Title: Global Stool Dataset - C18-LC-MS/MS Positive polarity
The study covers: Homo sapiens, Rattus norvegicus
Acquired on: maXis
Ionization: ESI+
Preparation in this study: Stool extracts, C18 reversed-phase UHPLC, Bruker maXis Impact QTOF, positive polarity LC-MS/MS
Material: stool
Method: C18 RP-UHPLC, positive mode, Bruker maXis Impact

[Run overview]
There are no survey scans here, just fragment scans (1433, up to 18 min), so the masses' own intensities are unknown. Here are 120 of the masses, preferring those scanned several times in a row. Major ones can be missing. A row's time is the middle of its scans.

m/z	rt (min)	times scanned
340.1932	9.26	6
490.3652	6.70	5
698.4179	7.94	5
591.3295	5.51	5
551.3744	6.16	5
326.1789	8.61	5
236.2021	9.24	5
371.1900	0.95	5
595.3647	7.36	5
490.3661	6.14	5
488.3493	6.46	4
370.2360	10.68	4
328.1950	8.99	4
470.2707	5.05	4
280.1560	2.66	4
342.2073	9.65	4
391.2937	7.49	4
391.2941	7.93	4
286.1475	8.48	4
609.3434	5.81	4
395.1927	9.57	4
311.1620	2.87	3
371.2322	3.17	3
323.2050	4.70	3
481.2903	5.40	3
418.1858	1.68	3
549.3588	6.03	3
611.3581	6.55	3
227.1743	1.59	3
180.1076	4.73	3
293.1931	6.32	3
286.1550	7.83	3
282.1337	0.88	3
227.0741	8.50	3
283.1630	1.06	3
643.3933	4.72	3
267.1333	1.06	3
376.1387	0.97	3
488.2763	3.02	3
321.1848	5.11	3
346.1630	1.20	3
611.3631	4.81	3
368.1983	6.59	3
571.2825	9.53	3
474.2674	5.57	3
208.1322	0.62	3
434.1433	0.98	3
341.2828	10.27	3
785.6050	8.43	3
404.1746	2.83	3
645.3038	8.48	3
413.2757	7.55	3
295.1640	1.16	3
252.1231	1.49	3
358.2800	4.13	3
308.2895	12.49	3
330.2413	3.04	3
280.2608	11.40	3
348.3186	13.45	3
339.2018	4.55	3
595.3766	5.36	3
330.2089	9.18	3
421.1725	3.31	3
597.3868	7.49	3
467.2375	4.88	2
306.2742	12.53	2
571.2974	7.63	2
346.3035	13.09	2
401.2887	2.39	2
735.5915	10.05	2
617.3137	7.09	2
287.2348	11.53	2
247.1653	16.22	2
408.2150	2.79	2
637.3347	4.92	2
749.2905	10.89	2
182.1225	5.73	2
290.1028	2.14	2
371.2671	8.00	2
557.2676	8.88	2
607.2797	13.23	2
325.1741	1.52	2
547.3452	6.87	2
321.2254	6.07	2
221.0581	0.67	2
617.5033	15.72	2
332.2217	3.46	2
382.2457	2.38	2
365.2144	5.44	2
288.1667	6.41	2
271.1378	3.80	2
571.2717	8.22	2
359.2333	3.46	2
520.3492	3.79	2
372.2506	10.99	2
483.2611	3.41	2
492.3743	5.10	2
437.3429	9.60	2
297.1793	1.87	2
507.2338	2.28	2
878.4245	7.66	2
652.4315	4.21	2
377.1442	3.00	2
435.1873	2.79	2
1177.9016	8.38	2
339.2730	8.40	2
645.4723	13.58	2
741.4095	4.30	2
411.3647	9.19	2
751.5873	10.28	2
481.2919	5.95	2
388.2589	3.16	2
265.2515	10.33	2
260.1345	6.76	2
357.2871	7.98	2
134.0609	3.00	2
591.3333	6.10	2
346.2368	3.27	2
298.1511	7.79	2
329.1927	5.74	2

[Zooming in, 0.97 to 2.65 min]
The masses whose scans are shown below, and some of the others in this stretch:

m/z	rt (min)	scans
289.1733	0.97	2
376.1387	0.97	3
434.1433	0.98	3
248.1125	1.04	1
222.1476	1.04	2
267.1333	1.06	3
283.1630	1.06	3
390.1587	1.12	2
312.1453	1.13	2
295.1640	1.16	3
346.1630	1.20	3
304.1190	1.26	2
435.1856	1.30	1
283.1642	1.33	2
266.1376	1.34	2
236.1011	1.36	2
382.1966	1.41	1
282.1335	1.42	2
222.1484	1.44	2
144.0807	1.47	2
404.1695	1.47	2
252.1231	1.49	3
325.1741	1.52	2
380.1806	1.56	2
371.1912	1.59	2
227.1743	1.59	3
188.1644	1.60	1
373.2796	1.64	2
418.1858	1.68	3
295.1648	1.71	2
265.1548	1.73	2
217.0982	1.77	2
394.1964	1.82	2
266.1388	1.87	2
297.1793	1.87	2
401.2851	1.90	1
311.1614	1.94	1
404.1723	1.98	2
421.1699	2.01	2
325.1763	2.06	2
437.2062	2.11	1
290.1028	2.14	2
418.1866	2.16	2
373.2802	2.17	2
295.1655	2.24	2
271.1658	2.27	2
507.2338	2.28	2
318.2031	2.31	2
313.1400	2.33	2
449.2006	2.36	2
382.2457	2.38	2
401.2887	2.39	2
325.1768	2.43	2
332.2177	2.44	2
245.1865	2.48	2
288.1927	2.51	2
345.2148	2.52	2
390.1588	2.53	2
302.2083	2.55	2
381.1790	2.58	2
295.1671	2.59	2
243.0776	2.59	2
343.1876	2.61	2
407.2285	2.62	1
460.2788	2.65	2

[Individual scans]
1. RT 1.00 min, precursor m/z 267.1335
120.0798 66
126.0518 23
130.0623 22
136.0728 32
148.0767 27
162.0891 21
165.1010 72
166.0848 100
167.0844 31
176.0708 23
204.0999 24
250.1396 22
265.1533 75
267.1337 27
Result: Ion C13H19N2O4+, likely [M+H]+ of C13H18N2O4; structure open. This scan alone may not settle the call.
Peaks:
120.0798: C8H10N+
148.0767: C9H10NO+
165.1010: C9H13N2O+
166.0848: C9H12NO2+
176.0708: C10H10NO2+
204.0999: C12H14NO2+
267.1337: precursor

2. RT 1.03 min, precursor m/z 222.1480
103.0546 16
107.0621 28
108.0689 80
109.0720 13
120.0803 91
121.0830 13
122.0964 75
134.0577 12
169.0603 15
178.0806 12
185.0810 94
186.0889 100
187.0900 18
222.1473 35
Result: Tentative composition C13H20NO2+. This scan alone may not settle the call. Much of the strong signal is not assigned to this ion.

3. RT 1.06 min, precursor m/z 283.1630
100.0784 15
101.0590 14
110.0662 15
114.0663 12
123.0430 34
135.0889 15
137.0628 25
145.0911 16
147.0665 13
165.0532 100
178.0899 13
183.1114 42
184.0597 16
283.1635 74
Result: Not annotated.

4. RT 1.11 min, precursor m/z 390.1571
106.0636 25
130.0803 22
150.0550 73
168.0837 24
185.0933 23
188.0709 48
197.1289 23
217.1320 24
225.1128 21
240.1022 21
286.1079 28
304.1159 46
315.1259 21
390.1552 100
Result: Mass differences fit C2H5NO2 to 315.1259.

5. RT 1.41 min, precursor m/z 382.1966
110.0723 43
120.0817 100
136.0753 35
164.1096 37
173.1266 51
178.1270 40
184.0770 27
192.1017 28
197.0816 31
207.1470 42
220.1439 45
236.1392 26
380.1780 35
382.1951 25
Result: Candidate ion formulas, none certain: C18H28N3O6+, score 0.09. Mass differences fit C6H10O4 to 236.1392, C6H10O5 to 220.1439. Fragments with one fitting formula: 120.0817 C8H10N+. Possible markers: 120.0817 (phenylalanine immonium).

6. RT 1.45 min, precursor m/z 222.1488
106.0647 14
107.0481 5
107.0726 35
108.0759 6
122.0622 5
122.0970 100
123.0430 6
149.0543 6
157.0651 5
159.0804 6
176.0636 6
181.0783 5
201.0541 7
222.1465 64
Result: Composition C13H20NO2+; not identified further.
Peaks:
106.0647: C7H8N+
107.0481: C7H7O+
122.0970: C8H12N+
123.0430: C7H7O2+
159.0804: C11H11O+
222.1465: precursor

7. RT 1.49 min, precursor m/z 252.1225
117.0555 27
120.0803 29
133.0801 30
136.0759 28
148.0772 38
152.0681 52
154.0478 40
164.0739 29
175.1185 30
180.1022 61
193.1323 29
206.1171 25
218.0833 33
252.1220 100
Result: Ion C13H18NO4+, likely [M+H]+ of C13H17NO4; structure open. Much of the strong signal is not assigned to this ion.

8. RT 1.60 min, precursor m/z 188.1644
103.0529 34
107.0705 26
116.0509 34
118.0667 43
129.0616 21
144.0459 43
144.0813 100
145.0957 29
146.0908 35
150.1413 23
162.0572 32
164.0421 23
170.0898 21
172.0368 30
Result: Tentative composition C10H22NO2+. Much of the strong signal is not assigned to this ion.

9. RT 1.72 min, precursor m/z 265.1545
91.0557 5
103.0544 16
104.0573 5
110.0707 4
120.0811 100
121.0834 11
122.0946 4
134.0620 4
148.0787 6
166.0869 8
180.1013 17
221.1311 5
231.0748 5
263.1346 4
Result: Ion C14H21N2O3+, likely [M+H]+ of C14H20N2O3; structure open. Class: Carboxylic acids and derivatives.
Possible structures for C14H20N2O3 [M+H]+ (probability):
2-(butylcarbamoylamino)-3-phenylpropanoic acid, CCCCNC(=O)NC(Cc1ccccc1)C(=O)O, p=0.19
2-(butan-2-ylcarbamoylamino)-3-phenylpropanoic acid, CCC(C)NC(=O)NC(Cc1ccccc1)C(=O)O, p=0.04
none of these, p=0.77
Peaks:
103.0544: C8H7+
120.0811: C8H10N+
166.0869: C9H12NO2+
180.1013: C10H14NO2+

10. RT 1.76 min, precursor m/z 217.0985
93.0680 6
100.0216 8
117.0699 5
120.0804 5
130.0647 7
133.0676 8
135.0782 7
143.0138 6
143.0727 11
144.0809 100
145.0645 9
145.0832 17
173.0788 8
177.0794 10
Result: Tentative composition C12H13N2O2+.
Peaks:
117.0699: C9H9+
120.0804: C8H10N+
130.0647: C9H8N+
144.0809: C10H10N+
145.0645: C10H9O+

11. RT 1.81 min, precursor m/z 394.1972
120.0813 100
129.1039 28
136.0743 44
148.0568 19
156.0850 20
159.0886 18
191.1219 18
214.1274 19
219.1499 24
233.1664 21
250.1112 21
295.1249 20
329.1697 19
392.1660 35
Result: Fragments with one fitting formula: 120.0813 C8H10N+. Possible markers: 120.0813 (phenylalanine immonium).

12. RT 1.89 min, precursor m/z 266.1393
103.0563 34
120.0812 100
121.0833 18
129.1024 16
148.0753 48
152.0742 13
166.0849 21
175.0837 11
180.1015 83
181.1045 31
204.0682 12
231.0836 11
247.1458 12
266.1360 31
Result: Tentative composition C14H20NO4+.
Peaks:
120.0812: C8H10N+
148.0753: C9H10NO+
166.0849: C9H12NO2+
180.1015: C10H14NO2+
266.1360: precursor

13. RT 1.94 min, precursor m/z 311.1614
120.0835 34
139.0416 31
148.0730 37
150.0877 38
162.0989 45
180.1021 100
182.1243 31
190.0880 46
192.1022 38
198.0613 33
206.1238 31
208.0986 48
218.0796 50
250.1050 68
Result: No annotation.

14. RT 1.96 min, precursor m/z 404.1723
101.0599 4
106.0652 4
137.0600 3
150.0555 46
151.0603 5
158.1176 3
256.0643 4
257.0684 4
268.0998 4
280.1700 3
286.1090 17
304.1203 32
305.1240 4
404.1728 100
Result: Candidate ion formulas, none certain: C18H30NO7S+, score 0.17. Fragments with one fitting formula: 106.0652 C7H8N+.

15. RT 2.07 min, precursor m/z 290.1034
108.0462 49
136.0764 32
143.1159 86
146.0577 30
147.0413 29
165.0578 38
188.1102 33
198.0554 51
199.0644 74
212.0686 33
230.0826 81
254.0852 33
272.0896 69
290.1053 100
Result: Mass differences fit C2H4O2 to 230.0826. Fragments with one fitting formula: 136.0764 C8H10NO+. Possible markers: 136.0764 (tyrosine immonium).

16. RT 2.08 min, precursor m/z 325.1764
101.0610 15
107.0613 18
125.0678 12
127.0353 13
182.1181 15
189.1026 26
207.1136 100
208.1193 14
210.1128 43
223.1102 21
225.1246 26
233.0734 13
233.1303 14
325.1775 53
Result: Tentative composition C16H25N2O5+. This scan alone may not settle the call.
Peaks:
107.0613: C6H7N2+
182.1181: C10H16NO2+
189.1026: C11H13N2O+
207.1136: C11H15N2O2+
210.1128: C11H16NO3+
225.1246: C11H17N2O3+
325.1775: precursor

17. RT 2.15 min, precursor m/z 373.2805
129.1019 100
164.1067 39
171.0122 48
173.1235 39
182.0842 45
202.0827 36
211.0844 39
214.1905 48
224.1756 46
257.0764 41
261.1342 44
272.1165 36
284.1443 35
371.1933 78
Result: Composition C18H37N4O4+; not identified further. This scan alone may not settle the call.

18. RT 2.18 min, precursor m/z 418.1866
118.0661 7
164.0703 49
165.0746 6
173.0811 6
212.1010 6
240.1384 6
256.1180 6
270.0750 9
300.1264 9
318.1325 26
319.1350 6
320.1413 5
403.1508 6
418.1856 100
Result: Fragments with one fitting formula: 118.0661 C8H8N+.

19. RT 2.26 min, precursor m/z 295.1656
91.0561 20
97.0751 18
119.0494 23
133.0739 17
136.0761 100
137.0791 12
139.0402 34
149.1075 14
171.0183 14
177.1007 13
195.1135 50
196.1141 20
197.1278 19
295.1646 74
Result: Ion C15H23N2O4+, likely [M+H]+ of C15H22N2O4; structure open.
Peaks:
97.0751: C5H9N2+
119.0494: C8H7O+
136.0761: C8H10NO+
149.1075: C9H13N2+
177.1007: C10H13N2O+
195.1135: C10H15N2O2+
197.1278: C10H17N2O2+
295.1646: precursor

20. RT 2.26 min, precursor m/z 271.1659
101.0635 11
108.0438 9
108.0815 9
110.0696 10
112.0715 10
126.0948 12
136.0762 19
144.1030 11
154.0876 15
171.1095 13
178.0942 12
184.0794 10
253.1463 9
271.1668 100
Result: Tentative composition C13H23N2O4+. This scan alone may not settle the call.

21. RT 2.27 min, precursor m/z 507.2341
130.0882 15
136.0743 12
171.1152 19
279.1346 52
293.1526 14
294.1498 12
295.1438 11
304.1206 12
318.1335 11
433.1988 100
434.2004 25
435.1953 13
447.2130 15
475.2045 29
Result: Mass differences fit CH4O to 475.2045, C2H4O2 to 447.2130.

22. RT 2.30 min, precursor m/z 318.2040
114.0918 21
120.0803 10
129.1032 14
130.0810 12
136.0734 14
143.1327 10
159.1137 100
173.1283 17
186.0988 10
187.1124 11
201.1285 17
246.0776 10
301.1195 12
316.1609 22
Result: Tentative composition C14H28N3O5+. This scan alone may not settle the call.
Peaks:
114.0918: C6H12NO+
120.0803: C8H10N+
129.1032: C6H13N2O+
159.1137: C7H15N2O2+
173.1283: C8H17N2O2+
187.1124: C13H15O+

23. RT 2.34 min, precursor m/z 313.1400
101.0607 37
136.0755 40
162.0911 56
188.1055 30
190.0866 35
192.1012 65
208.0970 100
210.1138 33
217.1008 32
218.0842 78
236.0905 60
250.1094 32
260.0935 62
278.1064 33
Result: Tentative composition C14H21N2O6+. This scan alone may not settle the call.
Peaks:
101.0607: C5H9O2+
136.0755: C8H10NO+
162.0911: C10H12NO+
188.1055: C12H14NO+
190.0866: C11H12NO2+
192.1012: C11H14NO2+
208.0970: C11H14NO3+
236.0905: C12H14NO4+

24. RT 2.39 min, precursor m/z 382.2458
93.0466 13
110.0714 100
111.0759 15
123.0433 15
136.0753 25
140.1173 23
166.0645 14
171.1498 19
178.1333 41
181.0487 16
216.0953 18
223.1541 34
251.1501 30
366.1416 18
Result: Tentative composition C18H32N5O4+. This scan alone may not settle the call.
Possible structures for C18H31N5O4 [M+H]+ (probability):
CC(C)CC(NC(=O)C(CC(C)C)NC(=O)C(N)Cc1cnc[nH]1)C(=O)O, p=0.09
CCC(C)C(NC(=O)C(NC(=O)C(N)Cc1cnc[nH]1)C(C)CC)C(=O)O, p=0.08
CC(C)CC(N)C(=O)NC(Cc1cnc[nH]1)C(=O)NC(CC(C)C)C(=O)O, p=0.07
CCC(C)C(NC(=O)C(N)Cc1cnc[nH]1)C(=O)NC(CC(C)C)C(=O)O, p=0.05
CCC(C)C(NC(=O)C(Cc1cnc[nH]1)NC(=O)C(N)CC(C)C)C(=O)O, p=0.04
none of these, p=0.67
Peaks:
110.0714: C5H8N3+
123.0433: C7H7O2+
136.0753: C8H10NO+
140.1173: C7H14N3+
166.0645: C12H8N+
171.1498: C9H19N2O+
178.1333: C10H16N3+
181.0487: C9H9O4+
223.1541: C11H19N4O+
251.1501: C12H19N4O2+

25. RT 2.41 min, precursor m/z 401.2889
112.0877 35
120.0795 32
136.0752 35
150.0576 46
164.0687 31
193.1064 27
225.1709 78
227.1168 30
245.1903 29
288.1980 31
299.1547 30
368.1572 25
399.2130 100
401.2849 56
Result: Tentative composition C18H37N6O4+. This scan alone may not settle the call.

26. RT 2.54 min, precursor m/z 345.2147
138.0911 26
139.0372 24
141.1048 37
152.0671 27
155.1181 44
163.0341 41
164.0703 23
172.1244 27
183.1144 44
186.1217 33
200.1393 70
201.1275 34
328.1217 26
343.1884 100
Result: Ion C15H29N4O5+, likely [M+H]+ of C15H28N4O5; structure open. This scan alone may not settle the call.
Peaks:
138.0911: C8H12NO+
152.0671: C3H10N3O4+
155.1181: C8H15N2O+
163.0341: C4H7N2O5+
164.0703: C9H10NO2+
186.1217: C8H16N3O2+
200.1393: C9H18N3O2+

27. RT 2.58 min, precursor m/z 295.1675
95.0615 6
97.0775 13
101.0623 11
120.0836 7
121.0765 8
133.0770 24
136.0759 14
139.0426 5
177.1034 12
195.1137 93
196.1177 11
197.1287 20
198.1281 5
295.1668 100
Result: Composition C15H23N2O4+; not identified further.
Peaks:
121.0765: C7H9N2+
133.0770: C8H9N2+
136.0759: C8H10NO+
195.1137: C10H15N2O2+
197.1287: C10H17N2O2+
198.1281: C14H16N+
295.1668: precursor

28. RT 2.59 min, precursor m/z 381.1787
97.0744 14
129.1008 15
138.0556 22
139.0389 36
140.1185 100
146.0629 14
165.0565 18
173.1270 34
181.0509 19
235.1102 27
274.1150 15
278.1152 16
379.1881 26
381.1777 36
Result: Fragments with one fitting formula: 138.0556 C7H8NO2+.

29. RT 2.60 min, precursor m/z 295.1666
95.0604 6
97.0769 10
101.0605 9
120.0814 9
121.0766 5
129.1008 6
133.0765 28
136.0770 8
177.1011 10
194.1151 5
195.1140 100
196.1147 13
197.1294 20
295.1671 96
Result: Composition C15H23N2O4+; not identified further.
Peaks:
95.0604: C5H7N2+
97.0769: C5H9N2+
101.0605: C5H9O2+
120.0814: C8H10N+
121.0766: C7H9N2+
129.1008: C6H13N2O+
133.0765: C8H9N2+
177.1011: C10H13N2O+
195.1140: C10H15N2O2+
197.1294: C10H17N2O2+
295.1671: precursor

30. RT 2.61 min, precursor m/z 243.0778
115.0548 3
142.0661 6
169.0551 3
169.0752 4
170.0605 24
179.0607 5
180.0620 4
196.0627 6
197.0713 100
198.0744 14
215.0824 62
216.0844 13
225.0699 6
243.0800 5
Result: Ion C13H11N2O3+, likely [M+H]+ of C13H10N2O3; structure open.
Possible structures for C13H10N2O3 [M+H]+ (probability):
Cc1nc(C(=O)O)cc2c1[nH]c1ccc(O)cc12 (in silico), p=0.08
5-(6-hydroxy-1H-indol-3-yl)-1H-pyrrole-2-carboxylic acid, O=C(O)c1ccc(-c2c[nH]c3cc(O)ccc23)[nH]1, p=0.04
Cc1nc(C(=O)O)cc2c1[nH]c1cc(O)ccc12 (in silico), p=0.03
5-(4-hydroxy-1H-indol-3-yl)-1H-pyrrole-2-carboxylic acid, O=C(O)c1ccc(-c2c[nH]c3cccc(O)c23)[nH]1, p=0.03
none of these, p=0.82
Peaks:
142.0661: C10H8N+
169.0752: C11H9N2+
170.0605: C11H8NO+
179.0607: C12H7N2+
197.0713: C12H9N2O+
215.0824: C12H11N2O2+

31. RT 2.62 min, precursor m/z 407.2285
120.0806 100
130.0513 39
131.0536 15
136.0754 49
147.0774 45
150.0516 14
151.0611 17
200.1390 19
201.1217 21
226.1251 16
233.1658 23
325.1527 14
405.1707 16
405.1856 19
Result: Tentative composition C20H31N4O5+.
Possible structures for C20H30N4O5 [M+H]+ (probability):
Phe-Leu-Gln, CC(C)CC(NC(=O)C(N)Cc1ccccc1)C(=O)NC(CCC(N)=O)C(=O)O, p=0.20
Phe-Ile-Gln, CCC(C)C(NC(=O)C(N)Cc1ccccc1)C(=O)NC(CCC(N)=O)C(=O)O, p=0.06
Leu-Phe-Gln, CC(C)CC(N)C(=O)NC(Cc1ccccc1)C(=O)NC(CCC(N)=O)C(=O)O, p=0.06
none of these, p=0.68
Peaks:
120.0806: C8H10N+
136.0754: C8H10NO+
147.0774: C5H11N2O3+
200.1390: C9H18N3O2+
201.1217: C9H17N2O3+
233.1658: C14H21N2O+
325.1527: C19H21N2O3+

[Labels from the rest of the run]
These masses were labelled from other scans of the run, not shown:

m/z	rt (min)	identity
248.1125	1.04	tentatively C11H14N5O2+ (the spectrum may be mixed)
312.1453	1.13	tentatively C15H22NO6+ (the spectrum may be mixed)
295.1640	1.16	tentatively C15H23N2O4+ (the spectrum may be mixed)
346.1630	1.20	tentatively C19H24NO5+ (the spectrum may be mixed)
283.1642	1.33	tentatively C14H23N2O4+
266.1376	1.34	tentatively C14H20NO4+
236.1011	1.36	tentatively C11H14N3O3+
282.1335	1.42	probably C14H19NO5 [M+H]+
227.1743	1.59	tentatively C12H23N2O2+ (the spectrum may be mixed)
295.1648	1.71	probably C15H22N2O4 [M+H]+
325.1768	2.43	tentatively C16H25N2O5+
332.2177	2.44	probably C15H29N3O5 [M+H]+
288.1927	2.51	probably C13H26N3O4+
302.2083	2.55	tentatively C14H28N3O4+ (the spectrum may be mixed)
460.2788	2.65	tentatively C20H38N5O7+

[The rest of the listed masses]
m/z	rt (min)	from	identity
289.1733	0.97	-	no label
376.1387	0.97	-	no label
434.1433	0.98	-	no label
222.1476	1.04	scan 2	tentatively C13H20NO2+ (the spectrum may be mixed)
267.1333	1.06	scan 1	probably C13H18N2O4 [M+H]+
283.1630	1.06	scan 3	no label
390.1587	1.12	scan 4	no label
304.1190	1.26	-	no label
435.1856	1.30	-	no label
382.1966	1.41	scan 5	no label
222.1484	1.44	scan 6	C13H20NO2+
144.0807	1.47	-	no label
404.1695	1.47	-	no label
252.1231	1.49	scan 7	probably C13H17NO4 [M+H]+ (the spectrum may be mixed)
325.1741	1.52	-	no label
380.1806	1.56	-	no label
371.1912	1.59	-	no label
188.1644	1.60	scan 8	tentatively C10H22NO2+ (the spectrum may be mixed)
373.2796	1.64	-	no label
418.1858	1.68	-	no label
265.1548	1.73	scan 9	probably C14H20N2O3 [M+H]+
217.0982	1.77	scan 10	tentatively C12H13N2O2+
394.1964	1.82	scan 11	no label
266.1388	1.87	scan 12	tentatively C14H20NO4+
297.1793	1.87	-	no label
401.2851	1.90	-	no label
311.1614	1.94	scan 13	no label
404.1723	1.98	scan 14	no label
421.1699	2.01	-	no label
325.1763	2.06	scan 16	tentatively C16H25N2O5+
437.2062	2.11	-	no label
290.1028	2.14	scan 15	no label
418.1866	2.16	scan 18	no label
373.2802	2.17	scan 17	probably C18H37N4O4+
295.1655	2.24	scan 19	probably C15H22N2O4 [M+H]+
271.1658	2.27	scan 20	tentatively C13H23N2O4+
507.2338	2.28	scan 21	no label
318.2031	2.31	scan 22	tentatively C14H28N3O5+
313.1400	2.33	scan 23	tentatively C14H21N2O6+
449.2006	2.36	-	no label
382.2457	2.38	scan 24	tentatively C18H32N5O4+
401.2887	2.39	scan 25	tentatively C18H37N6O4+
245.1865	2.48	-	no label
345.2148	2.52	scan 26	probably C15H28N4O5 [M+H]+
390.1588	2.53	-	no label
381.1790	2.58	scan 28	no label
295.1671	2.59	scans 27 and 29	C15H23N2O4+
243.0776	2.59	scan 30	probably C13H10N2O3 [M+H]+
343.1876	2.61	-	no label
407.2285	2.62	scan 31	tentatively C20H31N4O5+